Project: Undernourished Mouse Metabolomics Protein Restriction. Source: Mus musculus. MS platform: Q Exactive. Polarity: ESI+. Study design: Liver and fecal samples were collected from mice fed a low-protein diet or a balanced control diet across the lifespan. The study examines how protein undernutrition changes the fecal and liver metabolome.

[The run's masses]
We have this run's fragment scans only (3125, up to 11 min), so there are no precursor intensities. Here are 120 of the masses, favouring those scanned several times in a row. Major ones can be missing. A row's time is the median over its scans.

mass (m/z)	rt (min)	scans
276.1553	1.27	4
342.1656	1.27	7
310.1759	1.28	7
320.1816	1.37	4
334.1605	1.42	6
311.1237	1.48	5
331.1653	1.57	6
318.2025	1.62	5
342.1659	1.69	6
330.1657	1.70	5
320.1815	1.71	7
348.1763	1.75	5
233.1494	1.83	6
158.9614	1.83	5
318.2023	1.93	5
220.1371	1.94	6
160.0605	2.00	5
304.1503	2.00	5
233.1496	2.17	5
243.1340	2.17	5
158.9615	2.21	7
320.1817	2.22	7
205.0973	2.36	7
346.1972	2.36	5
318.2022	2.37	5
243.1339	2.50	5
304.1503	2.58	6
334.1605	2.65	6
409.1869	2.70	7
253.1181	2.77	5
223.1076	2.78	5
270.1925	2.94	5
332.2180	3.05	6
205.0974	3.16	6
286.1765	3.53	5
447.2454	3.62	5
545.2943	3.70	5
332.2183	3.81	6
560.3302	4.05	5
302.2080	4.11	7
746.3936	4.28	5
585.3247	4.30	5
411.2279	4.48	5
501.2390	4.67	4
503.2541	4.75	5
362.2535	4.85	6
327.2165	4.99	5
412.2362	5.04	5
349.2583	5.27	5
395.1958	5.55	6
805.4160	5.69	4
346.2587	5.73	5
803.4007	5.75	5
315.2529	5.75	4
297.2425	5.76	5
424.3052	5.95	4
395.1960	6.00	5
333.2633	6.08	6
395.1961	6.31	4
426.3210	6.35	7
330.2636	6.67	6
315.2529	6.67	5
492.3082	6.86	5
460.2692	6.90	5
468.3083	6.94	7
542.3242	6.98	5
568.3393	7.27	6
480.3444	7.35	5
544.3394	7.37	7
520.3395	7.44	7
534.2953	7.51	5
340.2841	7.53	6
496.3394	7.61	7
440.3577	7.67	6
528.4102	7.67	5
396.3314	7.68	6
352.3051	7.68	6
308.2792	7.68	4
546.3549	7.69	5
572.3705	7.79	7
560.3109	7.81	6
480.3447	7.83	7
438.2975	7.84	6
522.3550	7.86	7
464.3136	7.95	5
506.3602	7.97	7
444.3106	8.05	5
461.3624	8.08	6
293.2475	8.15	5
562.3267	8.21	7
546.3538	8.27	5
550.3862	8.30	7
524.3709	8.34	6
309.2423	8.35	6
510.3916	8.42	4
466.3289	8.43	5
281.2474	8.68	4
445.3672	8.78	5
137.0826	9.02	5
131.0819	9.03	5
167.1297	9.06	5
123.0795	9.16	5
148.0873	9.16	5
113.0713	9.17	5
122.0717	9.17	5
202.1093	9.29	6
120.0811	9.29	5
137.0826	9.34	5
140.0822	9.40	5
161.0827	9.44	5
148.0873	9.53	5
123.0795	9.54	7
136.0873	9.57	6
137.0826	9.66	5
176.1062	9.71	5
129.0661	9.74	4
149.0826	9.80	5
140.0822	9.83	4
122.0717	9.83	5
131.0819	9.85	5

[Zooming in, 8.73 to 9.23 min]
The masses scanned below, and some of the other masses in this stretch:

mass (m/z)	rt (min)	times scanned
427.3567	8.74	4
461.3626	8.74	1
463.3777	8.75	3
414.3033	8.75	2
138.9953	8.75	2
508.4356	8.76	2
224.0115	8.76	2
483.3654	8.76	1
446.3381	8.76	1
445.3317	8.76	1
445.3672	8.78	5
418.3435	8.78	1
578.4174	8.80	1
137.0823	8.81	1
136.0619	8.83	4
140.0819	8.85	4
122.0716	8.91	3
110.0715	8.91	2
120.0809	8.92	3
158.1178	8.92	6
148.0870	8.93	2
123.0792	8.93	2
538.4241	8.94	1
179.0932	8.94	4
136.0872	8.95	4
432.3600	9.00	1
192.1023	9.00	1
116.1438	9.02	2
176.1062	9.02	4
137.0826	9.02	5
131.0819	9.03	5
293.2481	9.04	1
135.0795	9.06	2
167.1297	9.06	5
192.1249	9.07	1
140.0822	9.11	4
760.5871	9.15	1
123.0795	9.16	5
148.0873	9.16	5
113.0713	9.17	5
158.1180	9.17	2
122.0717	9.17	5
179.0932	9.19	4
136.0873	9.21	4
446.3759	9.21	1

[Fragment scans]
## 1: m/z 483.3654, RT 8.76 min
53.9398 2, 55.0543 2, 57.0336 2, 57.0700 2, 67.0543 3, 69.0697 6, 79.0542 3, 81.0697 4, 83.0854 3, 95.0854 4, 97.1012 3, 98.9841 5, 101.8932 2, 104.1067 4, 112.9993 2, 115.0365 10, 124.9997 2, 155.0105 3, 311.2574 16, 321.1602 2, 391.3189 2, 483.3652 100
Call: Small ions: 104.1067 C5H14NO+, 97.1012 C7H13+, 95.0854 C7H11+, 83.0854 C6H11+, 81.0697 C6H9+, 79.0542 C6H7+, 69.0697 C5H9+, 67.0543 C5H7+, 57.0700 C4H9+, 57.0336 C3H5O+, 55.0543 C4H7+. Commonly read as 104.1067 (choline), though other structures fit.

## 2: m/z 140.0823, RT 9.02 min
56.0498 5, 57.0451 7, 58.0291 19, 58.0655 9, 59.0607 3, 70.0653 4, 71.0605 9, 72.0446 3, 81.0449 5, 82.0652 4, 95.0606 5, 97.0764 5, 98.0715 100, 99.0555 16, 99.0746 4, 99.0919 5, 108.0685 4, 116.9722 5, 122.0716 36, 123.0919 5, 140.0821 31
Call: Ion C6H10N3O+, likely [M+H]+ of C6H9N3O; structure open. Confidence 0.85.
Peak formulas, by exact mass: 56.0498 C3H6N+ loss of C3H4N2O; 57.0451 C2H5N2+ loss of C4H5NO; 58.0291 C2H4NO+ loss of C4H6N2; 58.0655 C3H8N+ loss of C3H2N2O; 71.0605 C3H7N2+ loss of C3H3NO; 81.0449 C4H5N2+ loss of C2H5NO; 82.0652 C5H8N+ loss of CH2N2O; 95.0606 C5H7N2+ loss of CH3NO; 97.0764 C5H9N2+ loss of HNCO; 98.0715 C4H8N3+ loss of C2H2O; 99.0555 C4H7N2O+ loss of C2H3N; 122.0716 C6H8N3+ loss of H2O; 140.0821 C6H10N3O+ (precursor)

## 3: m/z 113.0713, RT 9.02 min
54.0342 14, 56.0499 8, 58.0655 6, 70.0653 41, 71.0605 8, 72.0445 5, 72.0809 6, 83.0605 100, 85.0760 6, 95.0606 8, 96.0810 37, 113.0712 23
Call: Ion C5H9N2O+, likely [M+H]+ of C5H8N2O; structure open. Confidence 0.75.
Peak formulas, by exact mass: 54.0342 C3H4N+ loss of C2H5NO; 56.0499 C3H6N+ loss of C2H3NO; 58.0655 C3H8N+ loss of C2HNO; 70.0653 C4H8N+ loss of HNCO; 71.0605 C3H7N2+ loss of C2H2O; 72.0445 C3H6NO+ loss of C2H3N; 83.0605 C4H7N2+ loss of CH2O; 85.0760 C4H9N2+ loss of CO; 95.0606 C5H7N2+ loss of H2O; 113.0712 C5H9N2O+ (precursor)

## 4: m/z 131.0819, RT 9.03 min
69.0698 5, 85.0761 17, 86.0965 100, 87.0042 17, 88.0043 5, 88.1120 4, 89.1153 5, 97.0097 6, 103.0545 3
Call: Best ion formula, uncertain: C5H11N2O2+. Much of the strong signal is not assigned to this ion.

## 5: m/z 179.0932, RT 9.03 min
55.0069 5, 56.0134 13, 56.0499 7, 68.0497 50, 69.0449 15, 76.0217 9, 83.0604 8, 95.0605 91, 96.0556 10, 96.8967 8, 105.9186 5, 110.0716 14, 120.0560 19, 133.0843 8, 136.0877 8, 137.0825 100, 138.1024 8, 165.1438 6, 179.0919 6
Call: Ion C8H11N4O+, likely [M+H]+ of C8H10N4O; structure open. Confidence 0.82.
Peak formulas, by exact mass: 56.0134 C2H2NO+; 56.0499 C3H6N+; 68.0497 C4H6N+; 69.0449 C3H5N2+; 83.0604 C4H7N2+ loss of C4H4N2O; 95.0605 C5H7N2+ loss of C3H4N2O; 96.0556 C4H6N3+ loss of C4H5NO; 110.0716 C5H8N3+ loss of C3H3NO; 120.0560 C6H6N3+ loss of C2H5NO; 136.0877 C7H10N3+ loss of HNCO; 137.0825 C6H9N4+ loss of C2H2O; 179.0919 C8H11N4O+ (precursor)

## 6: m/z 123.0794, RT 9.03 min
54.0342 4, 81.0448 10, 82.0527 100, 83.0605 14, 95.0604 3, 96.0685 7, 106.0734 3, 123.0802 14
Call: Small ions: 83.0605 C4H7N2+, 81.0448 C4H5N2+.

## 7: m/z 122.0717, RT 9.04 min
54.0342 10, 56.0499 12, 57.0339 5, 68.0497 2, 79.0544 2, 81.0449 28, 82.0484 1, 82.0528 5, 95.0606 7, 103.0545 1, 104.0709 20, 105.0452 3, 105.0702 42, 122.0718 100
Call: Losses from the precursor: HCN to 95.0606. Small ions: 105.0702 C8H9+, 105.0452 C6H5N2+, 95.0606 C5H7N2+, 81.0449 C4H5N2+, 57.0339 C3H5O+, 54.0342 C3H4N+.

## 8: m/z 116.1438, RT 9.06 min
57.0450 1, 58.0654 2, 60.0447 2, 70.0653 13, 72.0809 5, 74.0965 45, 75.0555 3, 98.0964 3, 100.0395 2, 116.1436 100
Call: Ion C7H18N+, likely [M+H]+ of C7H17N; structure open. A better scan would help confirm this. Confidence 0.90.
Structure candidates for C7H17N [M+H]+, most likely first: CCCN(CC)CC: 11%; [(2R)-3,3-dimethylbutan-2-yl]-methanidylazanium, [CH2-][NH2+]C(C)C(C)(C)C: 10%; N-methyl-N-propan-2-ylpropan-1-amine, CCCN(C)C(C)C: 8%; hexan-2-yl(methanidyl)azanium, [CH2-][NH2+]C(C)CCCC: 5%; not listed: 66%
Peak formulas, by exact mass: 58.0654 C3H8N+ loss of C4H10; 72.0809 C4H10N+ loss of C3H8; 74.0965 C4H12N+ loss of C3H6; 116.1436 C7H18N+ (precursor)

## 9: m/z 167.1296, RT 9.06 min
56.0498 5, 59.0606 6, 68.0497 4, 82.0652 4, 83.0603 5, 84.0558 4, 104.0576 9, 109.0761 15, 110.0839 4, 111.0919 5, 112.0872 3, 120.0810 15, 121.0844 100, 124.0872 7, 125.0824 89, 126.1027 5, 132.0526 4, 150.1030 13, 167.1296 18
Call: The ion is C8H15N4+. Confidence 0.98.
Peak formulas, by exact mass: 56.0498 C3H6N+; 59.0606 C2H7N2+; 83.0603 C4H7N2+ loss of C4H8N2; 109.0761 C6H9N2+ loss of C2H6N2; 111.0919 C6H11N2+ loss of C2H4N2; 124.0872 C6H10N3+ loss of C2H5N; 125.0824 C5H9N4+ loss of C3H6; 126.1027 C6H12N3+ loss of C2H3N; 150.1030 C8H12N3+ loss of NH3; 167.1296 C8H15N4+ (precursor)

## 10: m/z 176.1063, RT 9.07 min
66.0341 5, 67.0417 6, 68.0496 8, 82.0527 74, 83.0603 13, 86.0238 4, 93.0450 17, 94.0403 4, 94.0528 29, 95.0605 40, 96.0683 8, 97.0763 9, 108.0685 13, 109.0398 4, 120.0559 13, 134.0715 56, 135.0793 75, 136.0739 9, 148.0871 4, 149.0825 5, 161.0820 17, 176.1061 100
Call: Best ion formula, uncertain: C11H14NO+. A better scan would help confirm this.

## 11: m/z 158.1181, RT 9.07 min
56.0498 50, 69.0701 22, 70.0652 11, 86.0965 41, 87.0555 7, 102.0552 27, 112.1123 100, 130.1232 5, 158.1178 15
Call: Ion C8H16NO2+, likely [M+H]+ of C8H15NO2; structure open. Confidence 0.88.
Structure candidates for C8H15NO2 [M+H]+, most likely first: 2-(ethenylamino)-4-methylpentanoic acid, C=CNC(CC(C)C)C(=O)O: 13%; 2-methyl-4-(2-methylpropyl)-1,3-oxazolidin-5-one, CC(C)CC1NC(C)OC1=O: 4%; not listed: 83%
Peak formulas, by exact mass: 56.0498 C3H6N+; 69.0701 C5H9+ loss of C3H7NO2; 70.0652 C4H8N+ loss of C4H8O2; 86.0965 C5H12N+ loss of C3H4O2; 102.0552 C4H8NO2+ loss of C4H8; 112.1123 C7H14N+ loss of CH2O2; 130.1232 C7H16NO+ loss of CO; 158.1178 C8H16NO2+ (precursor)

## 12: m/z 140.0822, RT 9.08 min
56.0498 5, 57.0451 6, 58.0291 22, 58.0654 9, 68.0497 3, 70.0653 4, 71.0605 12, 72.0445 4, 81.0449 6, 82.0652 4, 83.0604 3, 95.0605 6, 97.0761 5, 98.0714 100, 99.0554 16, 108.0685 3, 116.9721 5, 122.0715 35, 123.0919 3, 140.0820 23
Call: Ion C6H10N3O+, likely [M+H]+ of C6H9N3O; structure open. Confidence 0.85.
Peak formulas, by exact mass: 56.0498 C3H6N+ loss of C3H4N2O; 57.0451 C2H5N2+ loss of C4H5NO; 58.0291 C2H4NO+ loss of C4H6N2; 58.0654 C3H8N+ loss of C3H2N2O; 71.0605 C3H7N2+ loss of C3H3NO; 81.0449 C4H5N2+ loss of C2H5NO; 95.0605 C5H7N2+ loss of CH3NO; 97.0761 C5H9N2+ loss of HNCO; 98.0714 C4H8N3+ loss of C2H2O; 99.0554 C4H7N2O+ loss of C2H3N; 122.0715 C6H8N3+ loss of H2O; 140.0820 C6H10N3O+ (precursor)

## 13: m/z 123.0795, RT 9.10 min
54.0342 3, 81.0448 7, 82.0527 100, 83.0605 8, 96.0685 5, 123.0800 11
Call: Small ions: 83.0605 C4H7N2+, 81.0448 C4H5N2+.

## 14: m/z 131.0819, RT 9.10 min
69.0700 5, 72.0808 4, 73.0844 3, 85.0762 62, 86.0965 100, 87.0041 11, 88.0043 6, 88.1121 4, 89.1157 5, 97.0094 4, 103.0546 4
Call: Ion C5H11N2O2+, likely [M+H]+ of C5H10N2O2; structure open. Much of the strong signal is not assigned to this ion.

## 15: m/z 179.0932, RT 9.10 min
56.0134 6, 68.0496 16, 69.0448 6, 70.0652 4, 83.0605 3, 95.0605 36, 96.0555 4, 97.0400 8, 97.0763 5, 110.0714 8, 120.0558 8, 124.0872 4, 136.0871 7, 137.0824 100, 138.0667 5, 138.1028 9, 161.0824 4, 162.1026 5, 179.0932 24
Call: Ion C8H11N4O+, likely [M+H]+ of C8H10N4O; structure open. Confidence 0.87.
Structure candidates for C8H10N4O [M+H]+, most likely first: 5-methyl-3-[(4-methylpyrazol-1-yl)methyl]-1,2,4-oxadiazole, Cc1cnn(Cc2noc(C)n2)c1: 11%; 5-methyl-3-[(5-methylpyrazol-1-yl)methyl]-1,2,4-oxadiazole, Cc1nc(Cn2nccc2C)no1: 5%; 5-methyl-3-[(3-methylpyrazol-1-yl)methyl]-1,2,4-oxadiazole, Cc1ccn(Cc2noc(C)n2)n1: 4%; not listed: 80%
Peak formulas, by exact mass: 56.0134 C2H2NO+; 68.0496 C4H6N+; 69.0448 C3H5N2+; 95.0605 C5H7N2+ loss of C3H4N2O; 97.0400 C4H5N2O+ loss of C4H6N2; 97.0763 C5H9N2+ loss of C3H2N2O; 110.0714 C5H8N3+ loss of C3H3NO; 120.0558 C6H6N3+ loss of C2H5NO; 136.0871 C7H10N3+ loss of HNCO; 137.0824 C6H9N4+ loss of C2H2O; 138.0667 C6H8N3O+ loss of C2H3N; 161.0824 C8H9N4+ loss of H2O; 179.0932 C8H11N4O+ (precursor)

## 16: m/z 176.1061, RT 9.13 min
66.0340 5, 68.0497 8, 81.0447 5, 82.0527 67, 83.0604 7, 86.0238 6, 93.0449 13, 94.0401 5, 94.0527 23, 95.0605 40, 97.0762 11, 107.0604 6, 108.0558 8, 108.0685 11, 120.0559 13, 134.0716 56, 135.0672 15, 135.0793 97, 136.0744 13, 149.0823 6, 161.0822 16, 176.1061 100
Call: Best ion formula, uncertain: C11H14NO+. A better scan would help confirm this.

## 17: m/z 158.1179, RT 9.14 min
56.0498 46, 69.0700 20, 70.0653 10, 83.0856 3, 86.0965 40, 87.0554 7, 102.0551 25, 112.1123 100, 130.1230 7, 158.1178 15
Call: Ion C8H16NO2+, likely [M+H]+ of C8H15NO2; structure open. Confidence 0.88. Likely class: Carboxylic acids and derivatives.
Structure candidates for C8H15NO2 [M+H]+, most likely first: 2-(ethenylamino)-4-methylpentanoic acid, C=CNC(CC(C)C)C(=O)O: 13%; 2-methyl-4-(2-methylpropyl)-1,3-oxazolidin-5-one, CC(C)CC1NC(C)OC1=O: 4%; not listed: 83%
Peak formulas, by exact mass: 56.0498 C3H6N+; 69.0700 C5H9+ loss of C3H7NO2; 70.0653 C4H8N+ loss of C4H8O2; 86.0965 C5H12N+ loss of C3H4O2; 102.0551 C4H8NO2+ loss of C4H8; 112.1123 C7H14N+ loss of CH2O2; 130.1230 C7H16NO+ loss of CO; 158.1178 C8H16NO2+ (precursor)

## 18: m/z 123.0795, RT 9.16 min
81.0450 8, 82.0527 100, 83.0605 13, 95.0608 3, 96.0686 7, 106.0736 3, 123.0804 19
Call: Small ions: 83.0605 C4H7N2+, 81.0450 C4H5N2+.

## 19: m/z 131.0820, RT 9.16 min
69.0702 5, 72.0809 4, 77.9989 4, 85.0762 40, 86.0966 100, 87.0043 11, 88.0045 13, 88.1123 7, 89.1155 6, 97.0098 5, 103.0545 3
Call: Ion C5H11N2O2+, likely [M+H]+ of C5H10N2O2; structure open. Much of the strong signal is not assigned to this ion.

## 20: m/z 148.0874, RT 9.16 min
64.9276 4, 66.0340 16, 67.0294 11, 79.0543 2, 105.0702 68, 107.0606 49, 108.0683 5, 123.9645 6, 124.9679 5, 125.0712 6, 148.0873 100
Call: The ion is C8H10N3+. Confidence 1.00.
Peak formulas, by exact mass: 66.0340 C4H4N+ loss of C4H6N2; 67.0294 C3H3N2+ loss of C5H7N; 107.0606 C6H7N2+ loss of C2H3N; 148.0873 C8H10N3+ (precursor)

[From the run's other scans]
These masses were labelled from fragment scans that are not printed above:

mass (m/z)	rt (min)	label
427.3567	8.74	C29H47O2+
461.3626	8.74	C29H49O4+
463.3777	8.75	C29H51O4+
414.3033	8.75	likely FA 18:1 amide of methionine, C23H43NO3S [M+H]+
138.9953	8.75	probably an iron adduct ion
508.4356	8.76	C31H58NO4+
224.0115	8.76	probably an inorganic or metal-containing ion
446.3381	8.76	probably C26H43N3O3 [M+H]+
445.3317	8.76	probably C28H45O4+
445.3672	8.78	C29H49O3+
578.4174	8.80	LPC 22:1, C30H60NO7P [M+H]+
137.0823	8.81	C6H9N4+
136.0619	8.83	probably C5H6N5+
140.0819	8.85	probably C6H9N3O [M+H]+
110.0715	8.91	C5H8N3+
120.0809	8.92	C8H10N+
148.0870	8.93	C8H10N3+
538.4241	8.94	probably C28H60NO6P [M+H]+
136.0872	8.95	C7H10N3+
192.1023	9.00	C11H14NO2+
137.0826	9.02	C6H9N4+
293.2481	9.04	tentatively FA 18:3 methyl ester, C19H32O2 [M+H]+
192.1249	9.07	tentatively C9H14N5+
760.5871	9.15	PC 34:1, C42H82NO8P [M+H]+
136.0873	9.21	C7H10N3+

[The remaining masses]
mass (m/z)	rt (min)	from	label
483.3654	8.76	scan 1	unknown
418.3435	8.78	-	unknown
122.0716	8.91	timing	probably [M+H-H2O]+ of the molecule that gives 140.0819 (C6H9N3O)
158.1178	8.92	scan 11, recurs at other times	probably C8H15NO2 [M+H]+ (perhaps background, or a peak's tail)
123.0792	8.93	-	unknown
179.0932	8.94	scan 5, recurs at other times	probably C8H10N4O [M+H]+ (perhaps background, or a peak's tail)
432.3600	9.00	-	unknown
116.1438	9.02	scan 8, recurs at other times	probably C7H17N [M+H]+ (perhaps background, or a peak's tail)
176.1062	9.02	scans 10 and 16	tentatively C11H14NO+
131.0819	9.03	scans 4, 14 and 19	probably C5H10N2O2 [M+H]+ (the spectrum may be mixed)
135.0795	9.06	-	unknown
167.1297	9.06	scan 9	C8H15N4+
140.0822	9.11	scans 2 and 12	probably C6H9N3O [M+H]+
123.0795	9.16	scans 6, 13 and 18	unknown
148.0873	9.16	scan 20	C8H10N3+
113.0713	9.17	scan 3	probably C5H8N2O [M+H]+
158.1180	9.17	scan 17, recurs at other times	probably C8H15NO2 [M+H]+ (perhaps background, or a peak's tail)
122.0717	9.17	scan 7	unknown
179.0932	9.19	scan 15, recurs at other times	probably C8H10N4O [M+H]+ (perhaps background, or a peak's tail)
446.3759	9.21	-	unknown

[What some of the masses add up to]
- At 8.85 min, 2 masses probably come from one molecule, C6H9N3O: 140.0819 [M+H]+ and 122.0716 [M+H-H2O]+.